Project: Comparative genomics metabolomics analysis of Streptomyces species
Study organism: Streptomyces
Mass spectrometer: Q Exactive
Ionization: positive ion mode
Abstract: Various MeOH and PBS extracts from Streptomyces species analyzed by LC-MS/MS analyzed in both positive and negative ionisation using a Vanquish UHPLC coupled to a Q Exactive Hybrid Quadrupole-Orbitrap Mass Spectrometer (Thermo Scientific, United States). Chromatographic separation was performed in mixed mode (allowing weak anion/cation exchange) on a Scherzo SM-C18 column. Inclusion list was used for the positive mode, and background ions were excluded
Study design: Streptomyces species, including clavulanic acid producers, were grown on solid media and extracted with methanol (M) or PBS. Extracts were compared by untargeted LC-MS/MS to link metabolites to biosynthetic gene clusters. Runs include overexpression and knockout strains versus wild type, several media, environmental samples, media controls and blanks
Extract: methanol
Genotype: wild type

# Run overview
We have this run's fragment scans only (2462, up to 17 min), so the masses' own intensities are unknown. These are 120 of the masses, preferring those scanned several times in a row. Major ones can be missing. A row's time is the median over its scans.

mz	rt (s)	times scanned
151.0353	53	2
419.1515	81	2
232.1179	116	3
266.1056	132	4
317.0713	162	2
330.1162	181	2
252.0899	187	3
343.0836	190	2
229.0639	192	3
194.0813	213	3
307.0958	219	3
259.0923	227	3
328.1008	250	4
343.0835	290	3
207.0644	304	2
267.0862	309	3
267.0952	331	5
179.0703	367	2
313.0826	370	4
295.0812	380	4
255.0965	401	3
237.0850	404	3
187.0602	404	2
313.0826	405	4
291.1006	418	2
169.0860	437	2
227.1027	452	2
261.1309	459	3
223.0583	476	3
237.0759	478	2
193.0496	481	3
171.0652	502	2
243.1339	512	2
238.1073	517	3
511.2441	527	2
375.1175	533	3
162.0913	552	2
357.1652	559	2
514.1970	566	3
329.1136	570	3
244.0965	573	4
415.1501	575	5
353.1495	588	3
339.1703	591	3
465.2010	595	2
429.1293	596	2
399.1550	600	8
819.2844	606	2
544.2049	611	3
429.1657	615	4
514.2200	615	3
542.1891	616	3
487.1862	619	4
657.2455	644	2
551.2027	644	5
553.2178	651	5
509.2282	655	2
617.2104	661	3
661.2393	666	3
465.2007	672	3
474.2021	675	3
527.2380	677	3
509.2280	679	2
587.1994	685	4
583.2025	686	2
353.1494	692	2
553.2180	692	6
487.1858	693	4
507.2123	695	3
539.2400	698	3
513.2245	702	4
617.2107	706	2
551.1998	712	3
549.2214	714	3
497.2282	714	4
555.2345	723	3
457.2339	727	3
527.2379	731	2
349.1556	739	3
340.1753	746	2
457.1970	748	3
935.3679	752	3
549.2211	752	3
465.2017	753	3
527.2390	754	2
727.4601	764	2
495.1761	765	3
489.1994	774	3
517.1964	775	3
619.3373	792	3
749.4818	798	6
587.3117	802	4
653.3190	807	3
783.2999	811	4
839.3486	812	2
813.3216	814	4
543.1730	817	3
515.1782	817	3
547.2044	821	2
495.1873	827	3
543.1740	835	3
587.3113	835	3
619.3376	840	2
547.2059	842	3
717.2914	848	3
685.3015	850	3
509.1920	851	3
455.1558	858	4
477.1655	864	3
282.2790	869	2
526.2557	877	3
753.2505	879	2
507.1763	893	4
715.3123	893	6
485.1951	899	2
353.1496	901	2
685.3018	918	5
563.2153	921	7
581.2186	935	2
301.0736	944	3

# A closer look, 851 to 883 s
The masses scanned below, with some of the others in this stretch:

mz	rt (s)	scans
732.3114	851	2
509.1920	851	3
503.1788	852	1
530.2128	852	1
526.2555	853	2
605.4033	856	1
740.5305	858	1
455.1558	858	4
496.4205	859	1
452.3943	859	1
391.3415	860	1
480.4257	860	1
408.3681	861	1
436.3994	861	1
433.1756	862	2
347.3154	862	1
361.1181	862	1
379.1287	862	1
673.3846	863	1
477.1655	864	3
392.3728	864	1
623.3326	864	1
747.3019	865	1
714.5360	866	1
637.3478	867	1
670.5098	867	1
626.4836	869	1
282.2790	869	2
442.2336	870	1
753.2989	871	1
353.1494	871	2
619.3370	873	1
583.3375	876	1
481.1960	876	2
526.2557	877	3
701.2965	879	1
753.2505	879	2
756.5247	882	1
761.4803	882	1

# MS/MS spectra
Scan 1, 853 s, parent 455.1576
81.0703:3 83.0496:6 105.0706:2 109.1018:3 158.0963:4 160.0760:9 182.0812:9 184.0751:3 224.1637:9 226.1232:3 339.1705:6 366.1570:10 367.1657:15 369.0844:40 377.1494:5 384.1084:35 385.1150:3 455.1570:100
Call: Fragments with one fitting formula: 158.0963 C11H12N+, 109.1018 C8H13+, 105.0706 C8H9+, 83.0496 C5H7O+, 81.0703 C6H9+.

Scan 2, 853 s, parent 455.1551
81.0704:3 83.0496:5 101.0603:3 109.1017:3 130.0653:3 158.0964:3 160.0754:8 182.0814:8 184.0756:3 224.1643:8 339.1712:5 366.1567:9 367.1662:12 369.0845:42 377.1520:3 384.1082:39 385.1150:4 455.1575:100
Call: Fragments with one fitting formula: 158.0964 C11H12N+, 130.0653 C9H8N+, 109.1017 C8H13+, 101.0603 C5H9O2+, 83.0496 C5H7O+, 81.0704 C6H9+.

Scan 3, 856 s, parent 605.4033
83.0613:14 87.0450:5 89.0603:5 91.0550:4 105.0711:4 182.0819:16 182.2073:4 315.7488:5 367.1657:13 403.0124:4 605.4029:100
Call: Ion formula probably C30H62KO9+. This ion alone may not settle the call.

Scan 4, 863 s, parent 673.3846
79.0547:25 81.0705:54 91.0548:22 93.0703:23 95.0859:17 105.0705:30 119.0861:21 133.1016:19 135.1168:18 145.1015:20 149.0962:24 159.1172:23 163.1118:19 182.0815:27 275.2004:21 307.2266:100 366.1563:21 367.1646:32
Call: Fragments with one fitting formula: 163.1118 C11H15O+, 159.1172 C12H15+, 149.0962 C10H13O+, 145.1015 C11H13+, 135.1168 C10H15+, 133.1016 C10H13+, 119.0861 C9H11+, 105.0705 C8H9+, 95.0859 C7H11+, 93.0703 C7H9+, 91.0548 C7H7+, 81.0705 C6H9+, 79.0547 C6H7+.

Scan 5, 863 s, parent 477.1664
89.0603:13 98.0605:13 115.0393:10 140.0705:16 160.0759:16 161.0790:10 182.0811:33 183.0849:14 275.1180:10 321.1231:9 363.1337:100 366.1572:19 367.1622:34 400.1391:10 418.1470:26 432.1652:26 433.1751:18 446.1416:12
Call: Fragments with one fitting formula: 140.0705 C7H10NO2+, 115.0393 C5H7O3+, 98.0605 C5H8NO+, 89.0603 C4H9O2+.

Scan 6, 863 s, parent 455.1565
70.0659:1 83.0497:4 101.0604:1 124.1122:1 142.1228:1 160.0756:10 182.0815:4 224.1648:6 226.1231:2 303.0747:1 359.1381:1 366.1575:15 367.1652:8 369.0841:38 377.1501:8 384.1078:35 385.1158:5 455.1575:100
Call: Fragments with one fitting formula: 160.0756 C10H10NO+, 83.0497 C5H7O+. Tentative formulas, best first: C22H23N4O7+, score 0.21.

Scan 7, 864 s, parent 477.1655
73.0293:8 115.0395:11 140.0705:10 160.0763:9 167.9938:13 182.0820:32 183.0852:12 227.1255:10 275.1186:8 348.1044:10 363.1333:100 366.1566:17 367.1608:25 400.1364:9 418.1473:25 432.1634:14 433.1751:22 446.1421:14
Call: Fragments with one fitting formula: 140.0705 C7H10NO2+, 115.0395 C5H7O3+.

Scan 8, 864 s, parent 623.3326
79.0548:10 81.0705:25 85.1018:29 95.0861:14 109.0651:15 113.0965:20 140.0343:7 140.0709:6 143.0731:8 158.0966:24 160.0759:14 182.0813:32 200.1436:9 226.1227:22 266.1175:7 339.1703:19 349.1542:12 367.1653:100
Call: Fragments with one fitting formula: 158.0966 C11H12N+, 140.0709 C7H10NO2+, 140.0343 C6H6NO3+, 113.0965 C7H13O+, 109.0651 C7H9O+, 95.0861 C7H11+, 85.1018 C6H13+, 81.0705 C6H9+, 79.0548 C6H7+. Tentative formulas, best first: C35H47N2O8+, score 0.32.

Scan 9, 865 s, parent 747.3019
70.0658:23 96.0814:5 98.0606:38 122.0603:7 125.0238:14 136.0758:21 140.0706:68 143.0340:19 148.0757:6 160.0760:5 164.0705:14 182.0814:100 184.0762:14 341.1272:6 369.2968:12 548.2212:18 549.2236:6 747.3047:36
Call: Fragments with one fitting formula: 148.0757 C9H10NO+, 143.0340 C6H7O4+, 140.0706 C7H10NO2+, 136.0758 C8H10NO+, 125.0238 C6H5O3+, 122.0603 C7H8NO+, 98.0606 C5H8NO+, 96.0814 C6H10N+. Tentative formulas, best first: C42H43N4O9+, score 0.19.

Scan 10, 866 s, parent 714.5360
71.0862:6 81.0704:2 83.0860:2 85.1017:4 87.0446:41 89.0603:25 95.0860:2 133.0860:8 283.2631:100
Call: Tentatively CCCCCCCCCCCCCCCC(=O)OCCOCCOCCOCCOCCOCCOCCOCCOCCOCCO or a related isomer (C36H72O12, [M+NH4]+). Likely class: Fatty Acyls.
Annotated peaks: m/z 71.0862 C5H11+ | m/z 85.1017 C6H13+ | m/z 87.0446 C4H7O2+ | m/z 89.0603 C4H9O2+ | m/z 133.0860 C6H13O3+ | m/z 283.2631 C18H35O2+

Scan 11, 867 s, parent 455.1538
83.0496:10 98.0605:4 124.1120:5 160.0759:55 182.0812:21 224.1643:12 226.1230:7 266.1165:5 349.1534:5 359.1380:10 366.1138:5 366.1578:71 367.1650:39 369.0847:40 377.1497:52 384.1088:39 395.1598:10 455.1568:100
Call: Fragments with one fitting formula: 124.1120 C8H14N+, 98.0605 C5H8NO+, 83.0496 C5H7O+.

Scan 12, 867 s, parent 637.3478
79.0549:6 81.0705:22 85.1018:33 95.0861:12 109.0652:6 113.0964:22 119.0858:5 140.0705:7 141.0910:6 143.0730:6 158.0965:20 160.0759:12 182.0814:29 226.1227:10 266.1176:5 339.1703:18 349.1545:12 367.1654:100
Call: Fragments with one fitting formula: 158.0965 C11H12N+, 141.0910 C8H13O2+, 140.0705 C7H10NO2+, 113.0964 C7H13O+, 109.0652 C7H9O+, 95.0861 C7H11+, 85.1018 C6H13+, 81.0705 C6H9+. Tentative formulas, best first: C36H49N2O8+, score 0.21.

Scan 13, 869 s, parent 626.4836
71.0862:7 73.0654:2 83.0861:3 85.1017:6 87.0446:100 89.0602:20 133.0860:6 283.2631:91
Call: C32H68NO10+; most likely C32H64O10 as [M+NH4]+. No structure assigned.
Annotated peaks: m/z 71.0862 C5H11+ | m/z 85.1017 C6H13+ | m/z 87.0446 C4H7O2+ | m/z 89.0602 C4H9O2+ | m/z 133.0860 C6H13O3+ | m/z 283.2631 C18H35O2+
Structure candidates for C32H64O10 [M+NH4]+, most likely first: CCCCCCCCCCCCCCCC(=O)OCCOCCOCCOCCOCCOCCOCCOCCO 0.48 | something else 0.52

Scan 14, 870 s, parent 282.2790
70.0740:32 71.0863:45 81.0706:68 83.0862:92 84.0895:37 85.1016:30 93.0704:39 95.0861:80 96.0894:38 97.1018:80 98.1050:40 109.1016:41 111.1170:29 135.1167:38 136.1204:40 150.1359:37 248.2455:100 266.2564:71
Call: Composition C18H36NO+; not identified further.
Annotated peaks: m/z 71.0863 C5H11+ | m/z 81.0706 C6H9+ | m/z 83.0862 C6H11+ | m/z 85.1016 C6H13+ | m/z 93.0704 C7H9+ | m/z 95.0861 C7H11+ | m/z 97.1018 C7H13+ | m/z 109.1016 C8H13+ | m/z 111.1170 C8H15+ | m/z 135.1167 C10H15+

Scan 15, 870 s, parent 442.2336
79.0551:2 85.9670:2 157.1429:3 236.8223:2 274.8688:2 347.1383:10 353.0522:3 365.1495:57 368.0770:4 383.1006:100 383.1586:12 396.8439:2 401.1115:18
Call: Ion formula probably C24H32N3O5+. Some main peaks are unassigned, so the spectrum may be mixed.

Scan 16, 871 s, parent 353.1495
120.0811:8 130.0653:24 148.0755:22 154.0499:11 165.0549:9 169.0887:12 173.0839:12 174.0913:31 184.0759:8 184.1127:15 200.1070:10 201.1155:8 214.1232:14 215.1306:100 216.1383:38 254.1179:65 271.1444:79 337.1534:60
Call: Likely calcium adduct ion: CaC14H25N4O4+.

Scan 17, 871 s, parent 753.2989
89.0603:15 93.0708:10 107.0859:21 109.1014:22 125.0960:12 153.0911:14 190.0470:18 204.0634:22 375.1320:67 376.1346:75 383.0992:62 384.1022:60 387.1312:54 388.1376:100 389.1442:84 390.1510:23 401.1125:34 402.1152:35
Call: Fragments with one fitting formula: 125.0960 C8H13O+, 109.1014 C8H13+, 107.0859 C8H11+, 89.0603 C4H9O2+.

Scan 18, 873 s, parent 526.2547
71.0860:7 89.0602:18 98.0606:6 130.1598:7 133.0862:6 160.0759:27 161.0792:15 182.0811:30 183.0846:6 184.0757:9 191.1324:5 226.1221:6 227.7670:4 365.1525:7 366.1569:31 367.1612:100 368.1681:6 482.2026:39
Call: Fragments with one fitting formula: 133.0862 C6H13O3+, 98.0606 C5H8NO+, 89.0602 C4H9O2+, 71.0860 C5H11+.

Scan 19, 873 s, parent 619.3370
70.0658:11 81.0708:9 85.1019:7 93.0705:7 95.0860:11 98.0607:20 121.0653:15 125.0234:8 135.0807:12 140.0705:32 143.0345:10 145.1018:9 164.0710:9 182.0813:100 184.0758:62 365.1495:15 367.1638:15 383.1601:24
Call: Fragments with one fitting formula: 145.1018 C11H13+, 143.0345 C6H7O4+, 140.0705 C7H10NO2+, 135.0807 C9H11O+, 125.0234 C6H5O3+, 121.0653 C8H9O+, 98.0607 C5H8NO+, 95.0860 C7H11+, 93.0705 C7H9+, 70.0658 C4H8N+. Tentative formulas, best first: C36H47N2O7+, score 0.08.

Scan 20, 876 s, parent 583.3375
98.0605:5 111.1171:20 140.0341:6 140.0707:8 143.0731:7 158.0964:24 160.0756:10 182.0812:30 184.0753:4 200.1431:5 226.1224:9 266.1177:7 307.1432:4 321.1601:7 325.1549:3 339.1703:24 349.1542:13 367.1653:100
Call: Fragments with one fitting formula: 160.0756 C10H10NO+, 158.0964 C11H12N+, 140.0707 C7H10NO2+, 140.0341 C6H6NO3+, 111.1171 C8H15+, 98.0605 C5H8NO+.

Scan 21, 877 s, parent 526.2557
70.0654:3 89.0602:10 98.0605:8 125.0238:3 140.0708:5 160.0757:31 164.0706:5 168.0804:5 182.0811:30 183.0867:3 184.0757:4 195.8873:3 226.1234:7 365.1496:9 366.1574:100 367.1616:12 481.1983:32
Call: Mass differences fit C2H7N to 481.1983. Fragments with one fitting formula: 160.0757 C10H10NO+, 98.0605 C5H8NO+, 89.0602 C4H9O2+.

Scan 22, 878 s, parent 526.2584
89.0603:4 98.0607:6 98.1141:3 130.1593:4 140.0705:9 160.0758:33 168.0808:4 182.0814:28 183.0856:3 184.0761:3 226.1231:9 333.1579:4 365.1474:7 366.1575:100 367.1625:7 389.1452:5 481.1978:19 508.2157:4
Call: Fragments with one fitting formula: 160.0758 C10H10NO+, 140.0705 C7H10NO2+, 98.0607 C5H8NO+.

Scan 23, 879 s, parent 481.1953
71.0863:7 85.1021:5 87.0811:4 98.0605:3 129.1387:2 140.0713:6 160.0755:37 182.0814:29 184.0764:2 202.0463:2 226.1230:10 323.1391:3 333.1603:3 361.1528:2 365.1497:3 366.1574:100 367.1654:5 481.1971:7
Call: Ion formula probably C26H29N2O7+.
Annotated peaks: m/z 71.0863 C5H11+ | m/z 85.1021 C6H13+ | m/z 140.0713 C7H10NO2+ | m/z 160.0755 C10H10NO+ | m/z 182.0814 C9H12NO3+ | m/z 226.1230 C15H16NO+ | m/z 366.1574 C21H22N2O4+• | m/z 367.1654 C21H23N2O4+ | m/z 481.1971 C26H29N2O7+ precursor

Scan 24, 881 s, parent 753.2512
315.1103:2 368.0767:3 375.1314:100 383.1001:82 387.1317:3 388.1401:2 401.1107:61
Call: The ion is best explained as C23H44F3N4O20+.

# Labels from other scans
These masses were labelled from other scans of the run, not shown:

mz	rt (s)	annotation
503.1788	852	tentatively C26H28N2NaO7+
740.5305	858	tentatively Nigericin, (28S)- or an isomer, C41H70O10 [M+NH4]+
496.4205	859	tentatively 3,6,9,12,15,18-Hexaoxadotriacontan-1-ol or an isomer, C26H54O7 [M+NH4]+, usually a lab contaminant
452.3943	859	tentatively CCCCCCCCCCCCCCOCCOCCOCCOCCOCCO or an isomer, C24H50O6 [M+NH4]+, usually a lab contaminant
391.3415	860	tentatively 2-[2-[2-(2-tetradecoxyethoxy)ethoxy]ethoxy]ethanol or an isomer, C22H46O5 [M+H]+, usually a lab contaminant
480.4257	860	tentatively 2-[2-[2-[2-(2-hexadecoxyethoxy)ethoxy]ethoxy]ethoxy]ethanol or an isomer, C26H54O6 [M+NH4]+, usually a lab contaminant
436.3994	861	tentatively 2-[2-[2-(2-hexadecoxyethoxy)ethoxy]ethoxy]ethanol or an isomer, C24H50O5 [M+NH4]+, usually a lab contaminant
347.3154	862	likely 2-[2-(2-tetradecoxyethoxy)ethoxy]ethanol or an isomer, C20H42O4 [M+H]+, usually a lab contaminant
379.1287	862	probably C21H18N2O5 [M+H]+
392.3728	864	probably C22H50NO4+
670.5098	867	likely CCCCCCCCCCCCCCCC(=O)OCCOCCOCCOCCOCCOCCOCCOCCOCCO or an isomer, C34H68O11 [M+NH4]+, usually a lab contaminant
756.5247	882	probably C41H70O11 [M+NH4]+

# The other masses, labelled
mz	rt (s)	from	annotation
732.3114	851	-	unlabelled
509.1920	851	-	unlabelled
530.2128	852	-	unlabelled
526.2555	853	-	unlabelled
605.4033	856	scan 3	tentatively C30H62KO9+
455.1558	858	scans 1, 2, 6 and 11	unlabelled
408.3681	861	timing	probably [M+NH4]+ of the molecule that gives 391.3415 (C22H46O5), usually a lab contaminant
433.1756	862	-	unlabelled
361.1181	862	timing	probably [M+H-H2O]+ of the molecule that gives 379.1287 (C21H18N2O5)
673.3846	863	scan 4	unlabelled
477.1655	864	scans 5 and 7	unlabelled
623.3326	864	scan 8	unlabelled
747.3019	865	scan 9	unlabelled
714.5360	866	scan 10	tentatively CCCCCCCCCCCCCCCC(=O)OCCOCCOCCOCCOCCOCCOCCOCCOCCOCCO or an isomer, C36H72O12 [M+NH4]+, usually a lab contaminant
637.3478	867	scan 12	unlabelled
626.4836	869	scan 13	probably C32H64O10 [M+NH4]+
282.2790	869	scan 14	C18H36NO+
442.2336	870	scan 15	tentatively C24H32N3O5+ (the spectrum may be mixed)
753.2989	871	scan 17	unlabelled
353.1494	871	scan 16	probably a calcium adduct ion
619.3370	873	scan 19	unlabelled
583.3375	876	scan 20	unlabelled
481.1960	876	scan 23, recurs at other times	tentatively C26H29N2O7+ (perhaps background, or a peak's tail)
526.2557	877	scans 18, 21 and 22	unlabelled
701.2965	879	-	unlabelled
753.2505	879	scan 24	C23H44F3N4O20+
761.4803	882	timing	probably [M+Na]+ of the molecule that gives 756.5247 (C41H70O11)

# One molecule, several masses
- At 860 s, 2 masses probably come from one molecule, tentatively 2-[2-[2-(2-tetradecoxyethoxy)ethoxy]ethoxy]ethanol or an isomer (C22H46O5), usually a lab contaminant: 391.3415 [M+H]+ and 408.3681 [M+NH4]+.
- At 862 s, 2 masses probably come from one molecule, C21H18N2O5: 379.1287 [M+H]+ and 361.1181 [M+H-H2O]+.
- At 882 s, 2 masses probably come from one molecule, C41H70O11: 756.5247 [M+NH4]+ and 761.4803 [M+Na]+.